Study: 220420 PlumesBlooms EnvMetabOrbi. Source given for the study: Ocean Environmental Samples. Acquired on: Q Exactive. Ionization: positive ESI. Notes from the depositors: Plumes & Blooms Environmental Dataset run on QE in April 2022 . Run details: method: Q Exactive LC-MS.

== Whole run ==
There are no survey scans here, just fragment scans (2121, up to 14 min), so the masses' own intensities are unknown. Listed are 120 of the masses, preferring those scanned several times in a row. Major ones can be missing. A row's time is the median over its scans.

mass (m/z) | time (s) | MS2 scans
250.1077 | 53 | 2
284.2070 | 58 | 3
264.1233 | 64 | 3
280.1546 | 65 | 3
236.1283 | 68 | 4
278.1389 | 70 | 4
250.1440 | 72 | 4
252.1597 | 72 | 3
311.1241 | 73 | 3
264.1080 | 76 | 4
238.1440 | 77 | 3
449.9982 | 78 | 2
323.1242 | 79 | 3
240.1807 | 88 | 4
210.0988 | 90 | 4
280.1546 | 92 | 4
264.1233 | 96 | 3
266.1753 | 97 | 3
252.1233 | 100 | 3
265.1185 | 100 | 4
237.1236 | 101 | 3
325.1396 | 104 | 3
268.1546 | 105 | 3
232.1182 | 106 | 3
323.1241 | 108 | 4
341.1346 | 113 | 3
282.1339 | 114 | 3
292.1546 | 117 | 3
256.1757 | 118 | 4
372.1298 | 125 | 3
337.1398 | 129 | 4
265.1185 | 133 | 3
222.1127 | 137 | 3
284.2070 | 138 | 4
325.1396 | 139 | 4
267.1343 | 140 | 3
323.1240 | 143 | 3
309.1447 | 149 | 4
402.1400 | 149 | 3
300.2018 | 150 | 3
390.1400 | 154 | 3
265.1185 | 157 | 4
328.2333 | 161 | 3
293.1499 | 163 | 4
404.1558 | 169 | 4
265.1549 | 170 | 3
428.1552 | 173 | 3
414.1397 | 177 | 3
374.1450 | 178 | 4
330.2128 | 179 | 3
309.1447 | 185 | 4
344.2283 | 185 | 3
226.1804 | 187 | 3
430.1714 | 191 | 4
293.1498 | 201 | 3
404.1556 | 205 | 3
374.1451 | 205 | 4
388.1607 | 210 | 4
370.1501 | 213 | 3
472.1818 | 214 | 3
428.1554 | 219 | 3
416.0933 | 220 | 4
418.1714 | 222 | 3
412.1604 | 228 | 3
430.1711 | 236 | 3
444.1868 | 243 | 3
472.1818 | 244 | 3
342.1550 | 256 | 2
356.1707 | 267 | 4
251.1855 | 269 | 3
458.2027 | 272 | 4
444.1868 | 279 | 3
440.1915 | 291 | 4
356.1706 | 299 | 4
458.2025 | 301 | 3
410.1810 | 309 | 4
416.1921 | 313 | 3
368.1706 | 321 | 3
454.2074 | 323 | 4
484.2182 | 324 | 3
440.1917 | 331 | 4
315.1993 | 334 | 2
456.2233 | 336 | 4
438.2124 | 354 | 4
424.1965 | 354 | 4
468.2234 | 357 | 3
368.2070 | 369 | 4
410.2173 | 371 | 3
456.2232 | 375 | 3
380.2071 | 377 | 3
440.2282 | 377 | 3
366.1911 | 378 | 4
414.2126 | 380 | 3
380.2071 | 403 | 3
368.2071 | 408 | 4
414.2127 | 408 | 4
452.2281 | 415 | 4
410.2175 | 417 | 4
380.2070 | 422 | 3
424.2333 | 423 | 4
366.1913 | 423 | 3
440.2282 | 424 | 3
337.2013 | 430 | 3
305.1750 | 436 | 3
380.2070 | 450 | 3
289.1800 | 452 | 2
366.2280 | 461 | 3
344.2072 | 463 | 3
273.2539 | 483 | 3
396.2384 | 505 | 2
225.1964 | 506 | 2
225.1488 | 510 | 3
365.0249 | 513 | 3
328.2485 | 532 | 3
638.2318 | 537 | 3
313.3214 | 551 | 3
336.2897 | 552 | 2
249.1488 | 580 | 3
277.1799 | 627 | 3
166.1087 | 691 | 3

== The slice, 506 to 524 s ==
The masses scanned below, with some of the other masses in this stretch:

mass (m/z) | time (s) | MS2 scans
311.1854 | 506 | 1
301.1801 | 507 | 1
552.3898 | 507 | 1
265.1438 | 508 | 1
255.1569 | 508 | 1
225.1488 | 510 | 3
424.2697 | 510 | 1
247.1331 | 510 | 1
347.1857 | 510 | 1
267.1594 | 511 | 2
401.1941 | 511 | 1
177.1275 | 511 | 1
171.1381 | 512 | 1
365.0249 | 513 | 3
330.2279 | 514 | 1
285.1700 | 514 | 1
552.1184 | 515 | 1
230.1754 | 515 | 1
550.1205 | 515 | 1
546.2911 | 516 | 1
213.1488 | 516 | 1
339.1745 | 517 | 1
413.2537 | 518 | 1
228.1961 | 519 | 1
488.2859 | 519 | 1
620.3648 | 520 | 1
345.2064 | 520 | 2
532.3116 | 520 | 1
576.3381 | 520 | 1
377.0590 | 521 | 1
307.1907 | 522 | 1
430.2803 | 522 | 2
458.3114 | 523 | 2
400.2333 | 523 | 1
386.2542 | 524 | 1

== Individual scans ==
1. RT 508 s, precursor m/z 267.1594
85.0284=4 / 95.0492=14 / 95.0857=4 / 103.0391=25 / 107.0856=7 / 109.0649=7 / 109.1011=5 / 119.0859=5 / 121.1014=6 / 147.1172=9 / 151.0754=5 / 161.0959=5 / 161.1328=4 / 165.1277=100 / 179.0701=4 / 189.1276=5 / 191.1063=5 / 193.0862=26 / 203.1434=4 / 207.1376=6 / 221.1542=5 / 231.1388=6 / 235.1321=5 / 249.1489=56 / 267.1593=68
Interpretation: Composition C15H23O4+; not identified further.
Peaks: 267.1593 C15H23O4+ precursor | 249.1489 C15H21O3+ (loss of H2O) | 231.1388 C15H19O2+ (loss of 2 H2O) | 221.1542 C14H21O2+ (loss of CH2O2) | 207.1376 C13H19O2+ (loss of C2H4O2) | 203.1434 C14H19O+ (loss of CH2O2 + H2O) | 193.0862 C11H13O3+ (loss of C4H10O) | 191.1063 C12H15O2+ (loss of C3H8O2) | 189.1276 C13H17O+ (loss of C2H6O3) | 179.0701 C10H11O3+ (loss of C5H12O) | 165.1277 C11H17O+ (loss of C4H6O3) | 161.1328 C12H17+ (loss of C3H6O4) | 161.0959 C11H13O+ (loss of C4H10O3) | 151.0754 C9H11O2+ (loss of C6H12O2) | 147.1172 C11H15+ (loss of C4H8O4) | 121.1014 C9H13+ (loss of C6H10O4) | 119.0859 C9H11+ (loss of C6H12O4) | 109.1011 C8H13+ (loss of C7H10O4) | 109.0649 C7H9O+ (loss of C8H14O3) | 107.0856 C8H11+ (loss of C7H12O4) | 103.0391 C4H7O3+ (loss of C11H16O) | 95.0857 C7H11+ (loss of C8H12O4) | 95.0492 C6H7O+ (loss of C9H16O3) | 85.0284 C4H5O2+ (loss of C11H18O2)

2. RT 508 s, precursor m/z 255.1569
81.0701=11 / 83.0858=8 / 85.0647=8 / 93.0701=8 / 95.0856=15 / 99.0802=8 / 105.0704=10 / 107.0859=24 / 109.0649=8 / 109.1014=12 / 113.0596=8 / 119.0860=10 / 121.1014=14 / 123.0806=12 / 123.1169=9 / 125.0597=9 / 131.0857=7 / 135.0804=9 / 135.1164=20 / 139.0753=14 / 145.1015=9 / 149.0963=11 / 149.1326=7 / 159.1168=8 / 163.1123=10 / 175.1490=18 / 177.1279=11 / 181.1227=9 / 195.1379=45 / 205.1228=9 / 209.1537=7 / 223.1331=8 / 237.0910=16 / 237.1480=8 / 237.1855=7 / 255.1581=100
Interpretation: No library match. Formula: undetermined. By mass alone: 99.0802 C6H11O+, 85.0647 C5H9O+, 83.0858 C6H11+.

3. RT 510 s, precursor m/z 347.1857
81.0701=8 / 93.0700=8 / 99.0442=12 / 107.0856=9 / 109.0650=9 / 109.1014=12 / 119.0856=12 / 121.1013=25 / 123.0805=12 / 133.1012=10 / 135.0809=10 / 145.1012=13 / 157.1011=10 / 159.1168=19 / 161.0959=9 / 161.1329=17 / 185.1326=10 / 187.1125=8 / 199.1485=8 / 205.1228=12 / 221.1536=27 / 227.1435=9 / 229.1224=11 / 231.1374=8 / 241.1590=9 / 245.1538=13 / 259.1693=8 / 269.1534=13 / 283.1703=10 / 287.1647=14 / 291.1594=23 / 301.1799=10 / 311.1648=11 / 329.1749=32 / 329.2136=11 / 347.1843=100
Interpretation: Composition C20H27O5+; not identified further.
Peaks: 347.1843 C20H27O5+ precursor | 329.1749 C20H25O4+ (loss of H2O) | 311.1648 C20H23O3+ (loss of 2 H2O) | 301.1799 C19H25O3+ (loss of CH2O2) | 291.1594 C17H23O4+ (loss of C3H4O) | 287.1647 C18H23O3+ (loss of C2H4O2) | 283.1703 C19H23O2+ (loss of CH2O2 + H2O) | 269.1534 C18H21O2+ (loss of C2H6O3) | 259.1693 C17H23O2+ (loss of C3H4O3) | 245.1538 C16H21O2+ (loss of C4H6O3) | 241.1590 C17H21O+ (loss of C3H6O4) | 231.1374 C15H19O2+ (loss of C5H8O3) | 229.1224 C15H17O2+ (loss of C5H10O3) | 227.1435 C16H19O+ (loss of C4H8O4) | 221.1536 C14H21O2+ (loss of C6H6O3) | 205.1228 C13H17O2+ (loss of C7H10O3) | 199.1485 C15H19+ (loss of C5H8O5) | 187.1125 C13H15O+ (loss of C7H12O4) | 185.1326 C14H17+ (loss of C6H10O5) | 161.1329 C12H17+ (loss of C8H10O5) | 161.0959 C11H13O+ (loss of C9H14O4) | 159.1168 C12H15+ (loss of C8H12O5) | 157.1011 C12H13+ (loss of C8H14O5) | 145.1012 C11H13+ | 135.0809 C9H11O+ | 133.1012 C10H13+ | 123.0805 C8H11O+ | 121.1013 C9H13+ | 119.0856 C9H11+ | 109.1014 C8H13+ | 109.0650 C7H9O+ | 107.0856 C8H11+ | 99.0442 C5H7O2+ | 93.0700 C7H9+ | 81.0701 C6H9+

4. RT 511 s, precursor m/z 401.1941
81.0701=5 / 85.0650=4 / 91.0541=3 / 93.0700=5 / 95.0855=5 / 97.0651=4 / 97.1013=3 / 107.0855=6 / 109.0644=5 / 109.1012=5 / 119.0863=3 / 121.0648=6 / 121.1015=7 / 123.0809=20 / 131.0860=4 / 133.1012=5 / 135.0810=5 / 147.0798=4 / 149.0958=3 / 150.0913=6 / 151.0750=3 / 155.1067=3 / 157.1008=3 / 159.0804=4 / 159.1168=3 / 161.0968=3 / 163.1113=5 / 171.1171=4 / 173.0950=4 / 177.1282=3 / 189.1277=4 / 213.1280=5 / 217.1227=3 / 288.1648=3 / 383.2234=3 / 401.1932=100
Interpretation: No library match. Formula: undetermined. By mass alone: 171.1171 C13H15+, 159.1168 C12H15+, 159.0804 C11H11O+, 155.1067 C9H15O2+, 150.0913 C9H12NO+, 135.0810 C9H11O+, 133.1012 C10H13+, 131.0860 C10H11+, 123.0809 C8H11O+, 121.1015 C9H13+, 121.0648 C8H9O+, 109.1012 C8H13+, 107.0855 C8H11+, 97.1013 C7H13+, 97.0651 C6H9O+, 95.0855 C7H11+, 93.0700 C7H9+, 91.0541 C7H7+, 85.0650 C5H9O+, 81.0701 C6H9+.

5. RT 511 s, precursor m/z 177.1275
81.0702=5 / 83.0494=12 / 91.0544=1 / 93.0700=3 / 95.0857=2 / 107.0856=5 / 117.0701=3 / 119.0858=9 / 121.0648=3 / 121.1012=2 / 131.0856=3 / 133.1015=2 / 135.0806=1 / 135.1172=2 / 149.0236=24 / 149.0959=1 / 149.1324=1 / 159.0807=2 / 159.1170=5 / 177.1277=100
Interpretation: Composition C12H17O+; not identified further.
Peaks: 177.1277 C12H17O+ precursor | 159.1170 C12H15+ (loss of H2O) | 149.1324 C11H17+ (loss of CO) | 149.0959 C10H13O+ (loss of C2H4) | 135.1172 C10H15+ (loss of C2H2O) | 135.0806 C9H11O+ (loss of C3H6) | 133.1015 C10H13+ (loss of C2H4O) | 131.0856 C10H11+ (loss of C2H6O) | 121.1012 C9H13+ (loss of C3H4O) | 121.0648 C8H9O+ (loss of C4H8) | 119.0858 C9H11+ (loss of C3H6O) | 117.0701 C9H9+ (loss of C3H8O) | 107.0856 C8H11+ (loss of C4H6O) | 95.0857 C7H11+ (loss of C5H6O) | 93.0700 C7H9+ (loss of C5H8O) | 91.0544 C7H7+ (loss of C5H10O) | 83.0494 C5H7O+ (loss of C7H10) | 81.0702 C6H9+ (loss of C6H8O)

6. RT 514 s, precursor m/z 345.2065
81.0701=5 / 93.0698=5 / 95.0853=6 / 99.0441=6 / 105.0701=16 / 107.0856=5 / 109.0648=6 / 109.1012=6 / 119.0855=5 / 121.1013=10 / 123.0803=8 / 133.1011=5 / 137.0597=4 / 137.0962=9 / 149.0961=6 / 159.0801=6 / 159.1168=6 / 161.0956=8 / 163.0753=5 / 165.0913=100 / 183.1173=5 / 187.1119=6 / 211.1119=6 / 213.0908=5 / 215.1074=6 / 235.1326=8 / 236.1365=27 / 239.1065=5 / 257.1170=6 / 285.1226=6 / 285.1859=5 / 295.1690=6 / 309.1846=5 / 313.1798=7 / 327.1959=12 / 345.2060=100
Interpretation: Composition C21H29O4+; not identified further.
Peaks: 345.2060 C21H29O4+ precursor | 327.1959 C21H27O3+ (loss of H2O) | 313.1798 C20H25O3+ (loss of CH4O) | 309.1846 C21H25O2+ (loss of 2 H2O) | 295.1690 C20H23O2+ | 285.1859 C19H25O2+ (loss of C2H4O2) | 257.1170 C16H17O3+ (loss of C5H12O) | 235.1326 C14H19O3+ (loss of C7H10O) | 215.1074 C14H15O2+ (loss of C7H14O2) | 213.0908 C14H13O2+ (loss of C7H16O2) | 211.1119 C15H15O+ (loss of C6H14O3) | 187.1119 C13H15O+ (loss of C8H14O3) | 183.1173 C14H15+ (loss of C7H14O4) | 165.0913 C10H13O2+ (loss of C11H16O2) | 163.0753 C10H11O2+ (loss of C11H18O2) | 161.0956 C11H13O+ (loss of C10H16O3) | 159.1168 C12H15+ (loss of C9H14O4) | 159.0801 C11H11O+ (loss of C10H18O3) | 149.0961 C10H13O+ (loss of C11H16O3) | 137.0962 C9H13O+ | 137.0597 C8H9O2+ | 133.1011 C10H13+ | 123.0803 C8H11O+ | 121.1013 C9H13+ | 119.0855 C9H11+ | 109.1012 C8H13+ | 109.0648 C7H9O+ | 107.0856 C8H11+ | 105.0701 C8H9+ | 99.0441 C5H7O2+ | 95.0853 C7H11+ | 93.0698 C7H9+ | 81.0701 C6H9+

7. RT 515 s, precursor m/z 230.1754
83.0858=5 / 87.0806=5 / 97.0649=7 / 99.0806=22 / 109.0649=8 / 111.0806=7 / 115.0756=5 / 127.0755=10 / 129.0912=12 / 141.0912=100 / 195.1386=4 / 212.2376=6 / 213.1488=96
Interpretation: Likely formula C12H20O3 ([M+NH4]+, ion C12H24NO3+).
Peaks: 213.1488 C12H21O3+ (loss of NH3) | 195.1386 C12H19O2+ (loss of H2O + NH3) | 141.0912 C8H13O2+ (loss of C4H11NO) | 129.0912 C7H13O2+ (loss of C5H11NO) | 127.0755 C7H11O2+ (loss of C5H13NO) | 115.0756 C6H11O2+ (loss of C6H13NO) | 111.0806 C7H11O+ (loss of C5H13NO2) | 109.0649 C7H9O+ | 99.0806 C6H11O+ (loss of C6H13NO2) | 97.0649 C6H9O+ (loss of C6H15NO2) | 87.0806 C5H11O+ (loss of C7H13NO2) | 83.0858 C6H11+ (loss of C6H13NO3)

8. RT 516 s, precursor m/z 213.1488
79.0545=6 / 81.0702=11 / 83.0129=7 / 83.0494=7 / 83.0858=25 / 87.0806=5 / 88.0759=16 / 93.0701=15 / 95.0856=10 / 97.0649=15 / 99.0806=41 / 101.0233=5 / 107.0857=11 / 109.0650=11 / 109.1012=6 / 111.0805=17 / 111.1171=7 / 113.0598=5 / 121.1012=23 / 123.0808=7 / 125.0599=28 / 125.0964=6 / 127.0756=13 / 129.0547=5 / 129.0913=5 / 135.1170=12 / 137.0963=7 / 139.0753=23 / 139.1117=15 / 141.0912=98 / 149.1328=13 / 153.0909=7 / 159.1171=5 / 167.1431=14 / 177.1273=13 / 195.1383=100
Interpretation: Comes out with scan 7, and together they fit one molecule, C12H20O3, as [M+NH4]+ there and [M+H]+ here. That would make the ion C12H21O3+.
Peaks: 195.1383 C12H19O2+ (loss of H2O) | 177.1273 C12H17O+ (loss of 2 H2O) | 167.1431 C11H19O+ (loss of CH2O2) | 159.1171 C12H15+ (loss of 3 H2O) | 153.0909 C9H13O2+ (loss of C3H8O) | 149.1328 C11H17+ (loss of CH2O2 + H2O) | 141.0912 C8H13O2+ (loss of C4H8O) | 139.1117 C9H15O+ (loss of C3H6O2) | 139.0753 C8H11O2+ (loss of C4H10O) | 137.0963 C9H13O+ (loss of C3H8O2) | 135.1170 C10H15+ (loss of C2H6O3) | 129.0913 C7H13O2+ (loss of C5H8O) | 129.0547 C6H9O3+ (loss of C6H12) | 127.0756 C7H11O2+ (loss of C5H10O) | 125.0964 C8H13O+ (loss of C4H8O2) | 125.0599 C7H9O2+ (loss of C5H12O) | 123.0808 C8H11O+ (loss of C4H10O2) | 121.1012 C9H13+ (loss of C3H8O3) | 113.0598 C6H9O2+ (loss of C6H12O) | 111.1171 C8H15+ (loss of C4H6O3) | 111.0805 C7H11O+ (loss of C5H10O2) | 109.1012 C8H13+ (loss of C4H8O3) | 109.0650 C7H9O+ (loss of C5H12O2) | 107.0857 C8H11+ (loss of C4H10O3) | 101.0233 C4H5O3+ (loss of C8H16) | 99.0806 C6H11O+ (loss of C6H10O2) | 97.0649 C6H9O+ (loss of C6H12O2) | 95.0856 C7H11+ (loss of C5H10O3) | 93.0701 C7H9+ (loss of C5H12O3) | 87.0806 C5H11O+ (loss of C7H10O2) | 83.0858 C6H11+ (loss of C6H10O3) | 83.0494 C5H7O+ (loss of C7H14O2) | 83.0129 C4H3O2+ (loss of C8H18O) | 81.0702 C6H9+ (loss of C6H12O3) | 79.0545 C6H7+ (loss of C6H14O3)

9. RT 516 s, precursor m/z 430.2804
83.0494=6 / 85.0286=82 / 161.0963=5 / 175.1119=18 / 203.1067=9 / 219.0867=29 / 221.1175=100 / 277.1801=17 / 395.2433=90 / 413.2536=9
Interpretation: Composition C22H40NO7+; not identified further.
Peaks: 413.2536 C22H37O7+ (loss of NH3) | 395.2433 C22H35O6+ (loss of H2O + NH3) | 221.1175 C13H17O3+ | 219.0867 C9H15O6+ | 203.1067 C13H15O2+ | 175.1119 C12H15O+ | 161.0963 C11H13O+ | 85.0286 C4H5O2+ | 83.0494 C5H7O+

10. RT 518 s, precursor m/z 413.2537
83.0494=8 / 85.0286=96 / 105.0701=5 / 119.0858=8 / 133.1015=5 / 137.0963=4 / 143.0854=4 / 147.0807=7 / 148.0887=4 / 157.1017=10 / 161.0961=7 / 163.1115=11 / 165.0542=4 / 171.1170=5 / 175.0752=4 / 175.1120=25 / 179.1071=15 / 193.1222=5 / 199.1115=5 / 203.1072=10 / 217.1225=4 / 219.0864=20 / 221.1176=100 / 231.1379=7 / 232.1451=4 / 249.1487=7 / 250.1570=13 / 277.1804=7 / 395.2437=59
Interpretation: Best ion formula, uncertain: C22H37O7+.
Peaks: 395.2437 C22H35O6+ (loss of H2O) | 277.1804 C17H25O3+ (loss of C5H12O4) | 250.1570 C15H22O3+• | 249.1487 C15H21O3+ (loss of C7H16O4) | 221.1176 C13H17O3+ (loss of C9H20O4) | 219.0864 C9H15O6+ (loss of C13H22O) | 217.1225 C14H17O2+ | 203.1072 C13H15O2+ | 199.1115 C14H15O+ | 193.1222 C12H17O2+ | 179.1071 C11H15O2+ | 175.1120 C12H15O+ | 175.0752 C11H11O2+ | 171.1170 C13H15+ | 165.0542 C9H9O3+ | 163.1115 C11H15O+ | 161.0961 C11H13O+ | 157.1017 C12H13+ | 147.0807 C10H11O+ | 143.0854 C11H11+ | 137.0963 C9H13O+ | 133.1015 C10H13+ | 119.0858 C9H11+ | 105.0701 C8H9+ | 85.0286 C4H5O2+ | 83.0494 C5H7O+

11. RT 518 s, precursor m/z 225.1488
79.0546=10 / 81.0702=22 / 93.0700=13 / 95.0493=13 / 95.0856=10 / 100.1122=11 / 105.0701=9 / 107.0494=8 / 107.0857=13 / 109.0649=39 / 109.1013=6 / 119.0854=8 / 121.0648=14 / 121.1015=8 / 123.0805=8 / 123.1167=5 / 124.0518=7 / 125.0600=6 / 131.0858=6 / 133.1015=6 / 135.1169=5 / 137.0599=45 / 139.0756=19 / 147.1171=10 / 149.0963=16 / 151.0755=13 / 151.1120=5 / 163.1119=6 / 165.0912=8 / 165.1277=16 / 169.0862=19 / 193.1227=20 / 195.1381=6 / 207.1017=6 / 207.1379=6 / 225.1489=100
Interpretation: Composition C13H21O3+; not identified further.
Peaks: 225.1489 C13H21O3+ precursor | 207.1379 C13H19O2+ (loss of H2O) | 195.1381 C12H19O2+ (loss of CH2O) | 193.1227 C12H17O2+ (loss of CH4O) | 169.0862 C9H13O3+ (loss of C4H8) | 165.1277 C11H17O+ (loss of C2H4O2) | 165.0912 C10H13O2+ (loss of C3H8O) | 163.1119 C11H15O+ (loss of C2H6O2) | 151.1120 C10H15O+ (loss of C3H6O2) | 151.0755 C9H11O2+ (loss of C4H10O) | 149.0963 C10H13O+ (loss of C3H8O2) | 147.1171 C11H15+ (loss of C2H6O3) | 139.0756 C8H11O2+ (loss of C5H10O) | 137.0599 C8H9O2+ (loss of C5H12O) | 135.1169 C10H15+ (loss of C3H6O3) | 133.1015 C10H13+ (loss of C3H8O3) | 131.0858 C10H11+ | 125.0600 C7H9O2+ (loss of C6H12O) | 124.0518 C7H8O2+• | 123.1167 C9H15+ (loss of C4H6O3) | 123.0805 C8H11O+ (loss of C5H10O2) | 121.1015 C9H13+ (loss of C4H8O3) | 121.0648 C8H9O+ (loss of C5H12O2) | 119.0854 C9H11+ (loss of C4H10O3) | 109.1013 C8H13+ (loss of C5H8O3) | 109.0649 C7H9O+ (loss of C6H12O2) | 107.0857 C8H11+ (loss of C5H10O3) | 107.0494 C7H7O+ (loss of C6H14O2) | 105.0701 C8H9+ (loss of C5H12O3) | 95.0856 C7H11+ (loss of C6H10O3) | 95.0493 C6H7O+ (loss of C7H14O2) | 93.0700 C7H9+ (loss of C6H12O3) | 81.0702 C6H9+ (loss of C7H12O3) | 79.0546 C6H7+ (loss of C7H14O3)

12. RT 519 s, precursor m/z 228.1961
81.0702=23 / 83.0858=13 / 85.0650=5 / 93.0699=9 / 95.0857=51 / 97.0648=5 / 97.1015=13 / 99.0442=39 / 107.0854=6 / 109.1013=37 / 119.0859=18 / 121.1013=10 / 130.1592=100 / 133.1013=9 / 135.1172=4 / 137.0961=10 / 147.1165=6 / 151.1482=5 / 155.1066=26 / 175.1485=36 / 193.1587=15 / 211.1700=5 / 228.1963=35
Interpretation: Composition C13H26NO2+; not identified further.
Peaks: 228.1963 C13H26NO2+ precursor | 211.1700 C13H23O2+ (loss of NH3) | 193.1587 C13H21O+ (loss of H2O + NH3) | 175.1485 C13H19+ (loss of 2 H2O + NH3) | 155.1066 C9H15O2+ (loss of C4H11N) | 151.1482 C11H19+ (loss of C2H7NO2) | 147.1165 C11H15+ | 135.1172 C10H15+ | 133.1013 C10H13+ | 130.1592 C8H20N+ (loss of C5H6O2) | 121.1013 C9H13+ | 119.0859 C9H11+ | 109.1013 C8H13+ (loss of C5H13NO2) | 107.0854 C8H11+ | 99.0442 C5H7O2+ (loss of C8H19N) | 97.1015 C7H13+ (loss of C6H13NO2) | 97.0648 C6H9O+ (loss of C7H17NO) | 95.0857 C7H11+ (loss of C6H15NO2) | 93.0699 C7H9+ | 85.0650 C5H9O+ (loss of C8H17NO) | 83.0858 C6H11+ (loss of C7H15NO2) | 81.0702 C6H9+ (loss of C7H17NO2)

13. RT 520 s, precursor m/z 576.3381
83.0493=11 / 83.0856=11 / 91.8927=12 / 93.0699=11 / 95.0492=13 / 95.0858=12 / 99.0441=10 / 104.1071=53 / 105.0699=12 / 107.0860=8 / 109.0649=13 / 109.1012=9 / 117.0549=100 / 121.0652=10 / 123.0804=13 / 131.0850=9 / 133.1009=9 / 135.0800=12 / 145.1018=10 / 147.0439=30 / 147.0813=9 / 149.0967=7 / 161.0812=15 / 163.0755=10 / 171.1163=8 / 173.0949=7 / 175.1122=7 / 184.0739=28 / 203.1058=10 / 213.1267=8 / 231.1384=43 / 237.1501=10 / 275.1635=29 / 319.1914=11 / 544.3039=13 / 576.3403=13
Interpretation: Composition C28H50NO11+; not identified further. A better scan would help confirm this.
Peaks: 576.3403 C28H50NO11+ precursor | 231.1384 C15H19O2+ | 175.1122 C12H15O+ | 171.1163 C13H15+ | 163.0755 C10H11O2+ | 161.0812 C7H13O4+ | 149.0967 C10H13O+ | 147.0813 C10H11O+ | 147.0439 C9H7O2+ | 145.1018 C11H13+ | 135.0800 C9H11O+ | 133.1009 C10H13+ | 131.0850 C10H11+ | 123.0804 C8H11O+ | 121.0652 C8H9O+ | 117.0549 C5H9O3+ | 109.1012 C8H13+ | 109.0649 C7H9O+ | 107.0860 C8H11+ | 105.0699 C8H9+ | 99.0441 C5H7O2+ | 95.0858 C7H11+ | 95.0492 C6H7O+ | 93.0699 C7H9+ | 83.0856 C6H11+ | 83.0493 C5H7O+

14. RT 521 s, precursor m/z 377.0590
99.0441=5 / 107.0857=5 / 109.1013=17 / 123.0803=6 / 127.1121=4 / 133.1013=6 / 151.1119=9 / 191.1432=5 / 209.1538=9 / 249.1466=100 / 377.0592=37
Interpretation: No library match. Formula: undetermined. By mass alone: 151.1119 C10H15O+, 133.1013 C10H13+, 123.0803 C8H11O+, 109.1013 C8H13+.

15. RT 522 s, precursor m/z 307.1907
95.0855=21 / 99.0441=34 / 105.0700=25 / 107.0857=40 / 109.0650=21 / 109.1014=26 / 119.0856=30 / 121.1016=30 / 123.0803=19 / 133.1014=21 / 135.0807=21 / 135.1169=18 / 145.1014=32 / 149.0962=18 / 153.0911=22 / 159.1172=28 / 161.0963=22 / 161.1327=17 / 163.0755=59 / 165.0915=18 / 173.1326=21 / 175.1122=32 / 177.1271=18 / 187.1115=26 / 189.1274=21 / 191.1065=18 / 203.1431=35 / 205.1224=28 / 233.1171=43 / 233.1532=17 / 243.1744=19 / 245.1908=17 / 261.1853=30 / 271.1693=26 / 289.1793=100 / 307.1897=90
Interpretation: Composition C18H27O4+; not identified further.
Peaks: 307.1897 C18H27O4+ precursor | 289.1793 C18H25O3+ (loss of H2O) | 271.1693 C18H23O2+ (loss of 2 H2O) | 261.1853 C17H25O2+ (loss of CH2O2) | 245.1908 C17H25O+ (loss of CH2O3) | 243.1744 C17H23O+ (loss of CH2O2 + H2O) | 233.1532 C15H21O2+ (loss of C3H6O2) | 233.1171 C14H17O3+ (loss of C4H10O) | 205.1224 C13H17O2+ (loss of C5H10O2) | 203.1431 C14H19O+ (loss of C4H8O3) | 191.1065 C12H15O2+ (loss of C6H12O2) | 189.1274 C13H17O+ (loss of C5H10O3) | 187.1115 C13H15O+ (loss of C5H12O3) | 177.1271 C12H17O+ (loss of C6H10O3) | 175.1122 C12H15O+ (loss of C6H12O3) | 173.1326 C13H17+ (loss of C5H10O4) | 165.0915 C10H13O2+ (loss of C8H14O2) | 163.0755 C10H11O2+ (loss of C8H16O2) | 161.1327 C12H17+ (loss of C6H10O4) | 161.0963 C11H13O+ (loss of C7H14O3) | 159.1172 C12H15+ (loss of C6H12O4) | 153.0911 C9H13O2+ (loss of C9H14O2) | 149.0962 C10H13O+ (loss of C8H14O3) | 145.1014 C11H13+ (loss of C7H14O4) | 135.1169 C10H15+ (loss of C8H12O4) | 135.0807 C9H11O+ (loss of C9H16O3) | 133.1014 C10H13+ (loss of C8H14O4) | 123.0803 C8H11O+ (loss of C10H16O3) | 121.1016 C9H13+ (loss of C9H14O4) | 119.0856 C9H11+ (loss of C9H16O4) | 109.1014 C8H13+ (loss of C10H14O4) | 109.0650 C7H9O+ (loss of C11H18O3) | 107.0857 C8H11+ | 105.0700 C8H9+ | 99.0441 C5H7O2+ | 95.0855 C7H11+

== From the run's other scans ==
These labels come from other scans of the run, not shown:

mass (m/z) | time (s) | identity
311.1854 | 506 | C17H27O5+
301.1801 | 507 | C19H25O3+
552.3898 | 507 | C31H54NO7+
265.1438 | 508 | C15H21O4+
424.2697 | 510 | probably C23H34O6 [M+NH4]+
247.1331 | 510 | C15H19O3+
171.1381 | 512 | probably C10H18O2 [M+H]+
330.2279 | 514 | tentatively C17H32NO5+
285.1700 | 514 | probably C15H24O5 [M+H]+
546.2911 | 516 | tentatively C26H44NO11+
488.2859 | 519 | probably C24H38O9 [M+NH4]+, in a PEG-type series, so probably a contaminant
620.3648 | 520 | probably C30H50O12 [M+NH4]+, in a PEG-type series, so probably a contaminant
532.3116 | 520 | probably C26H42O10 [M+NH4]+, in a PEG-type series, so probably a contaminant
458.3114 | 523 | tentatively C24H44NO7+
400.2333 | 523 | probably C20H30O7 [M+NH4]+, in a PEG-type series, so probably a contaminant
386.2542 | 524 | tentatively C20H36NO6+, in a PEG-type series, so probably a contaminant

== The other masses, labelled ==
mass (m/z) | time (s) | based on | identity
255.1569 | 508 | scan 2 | unknown
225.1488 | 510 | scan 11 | C13H21O3+
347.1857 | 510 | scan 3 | C20H27O5+
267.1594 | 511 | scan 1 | C15H23O4+
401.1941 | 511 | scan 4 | unknown
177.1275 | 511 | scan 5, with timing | probably [M+H-2H2O]+ of the molecule that gives 213.1488 (C12H20O3)
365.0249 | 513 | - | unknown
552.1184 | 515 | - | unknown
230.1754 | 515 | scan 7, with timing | probably [M+NH4]+ of the molecule that gives 213.1488 (C12H20O3)
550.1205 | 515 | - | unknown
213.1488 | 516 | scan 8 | probably C12H20O3 [M+H]+
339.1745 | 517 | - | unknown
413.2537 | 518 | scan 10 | tentatively C22H37O7+
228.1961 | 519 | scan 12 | C13H26NO2+
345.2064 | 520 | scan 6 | C21H29O4+
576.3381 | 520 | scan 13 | probably C28H50NO11+, in a PEG-type series, so probably a contaminant
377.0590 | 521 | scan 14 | unknown
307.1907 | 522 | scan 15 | C18H27O4+
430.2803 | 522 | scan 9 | C22H40NO7+, in a PEG-type series, so probably a contaminant

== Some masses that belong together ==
- At 516 s, 3 masses probably come from one molecule, C12H20O3: 213.1488 [M+H]+, 230.1754 [M+NH4]+ and 177.1275 [M+H-2H2O]+.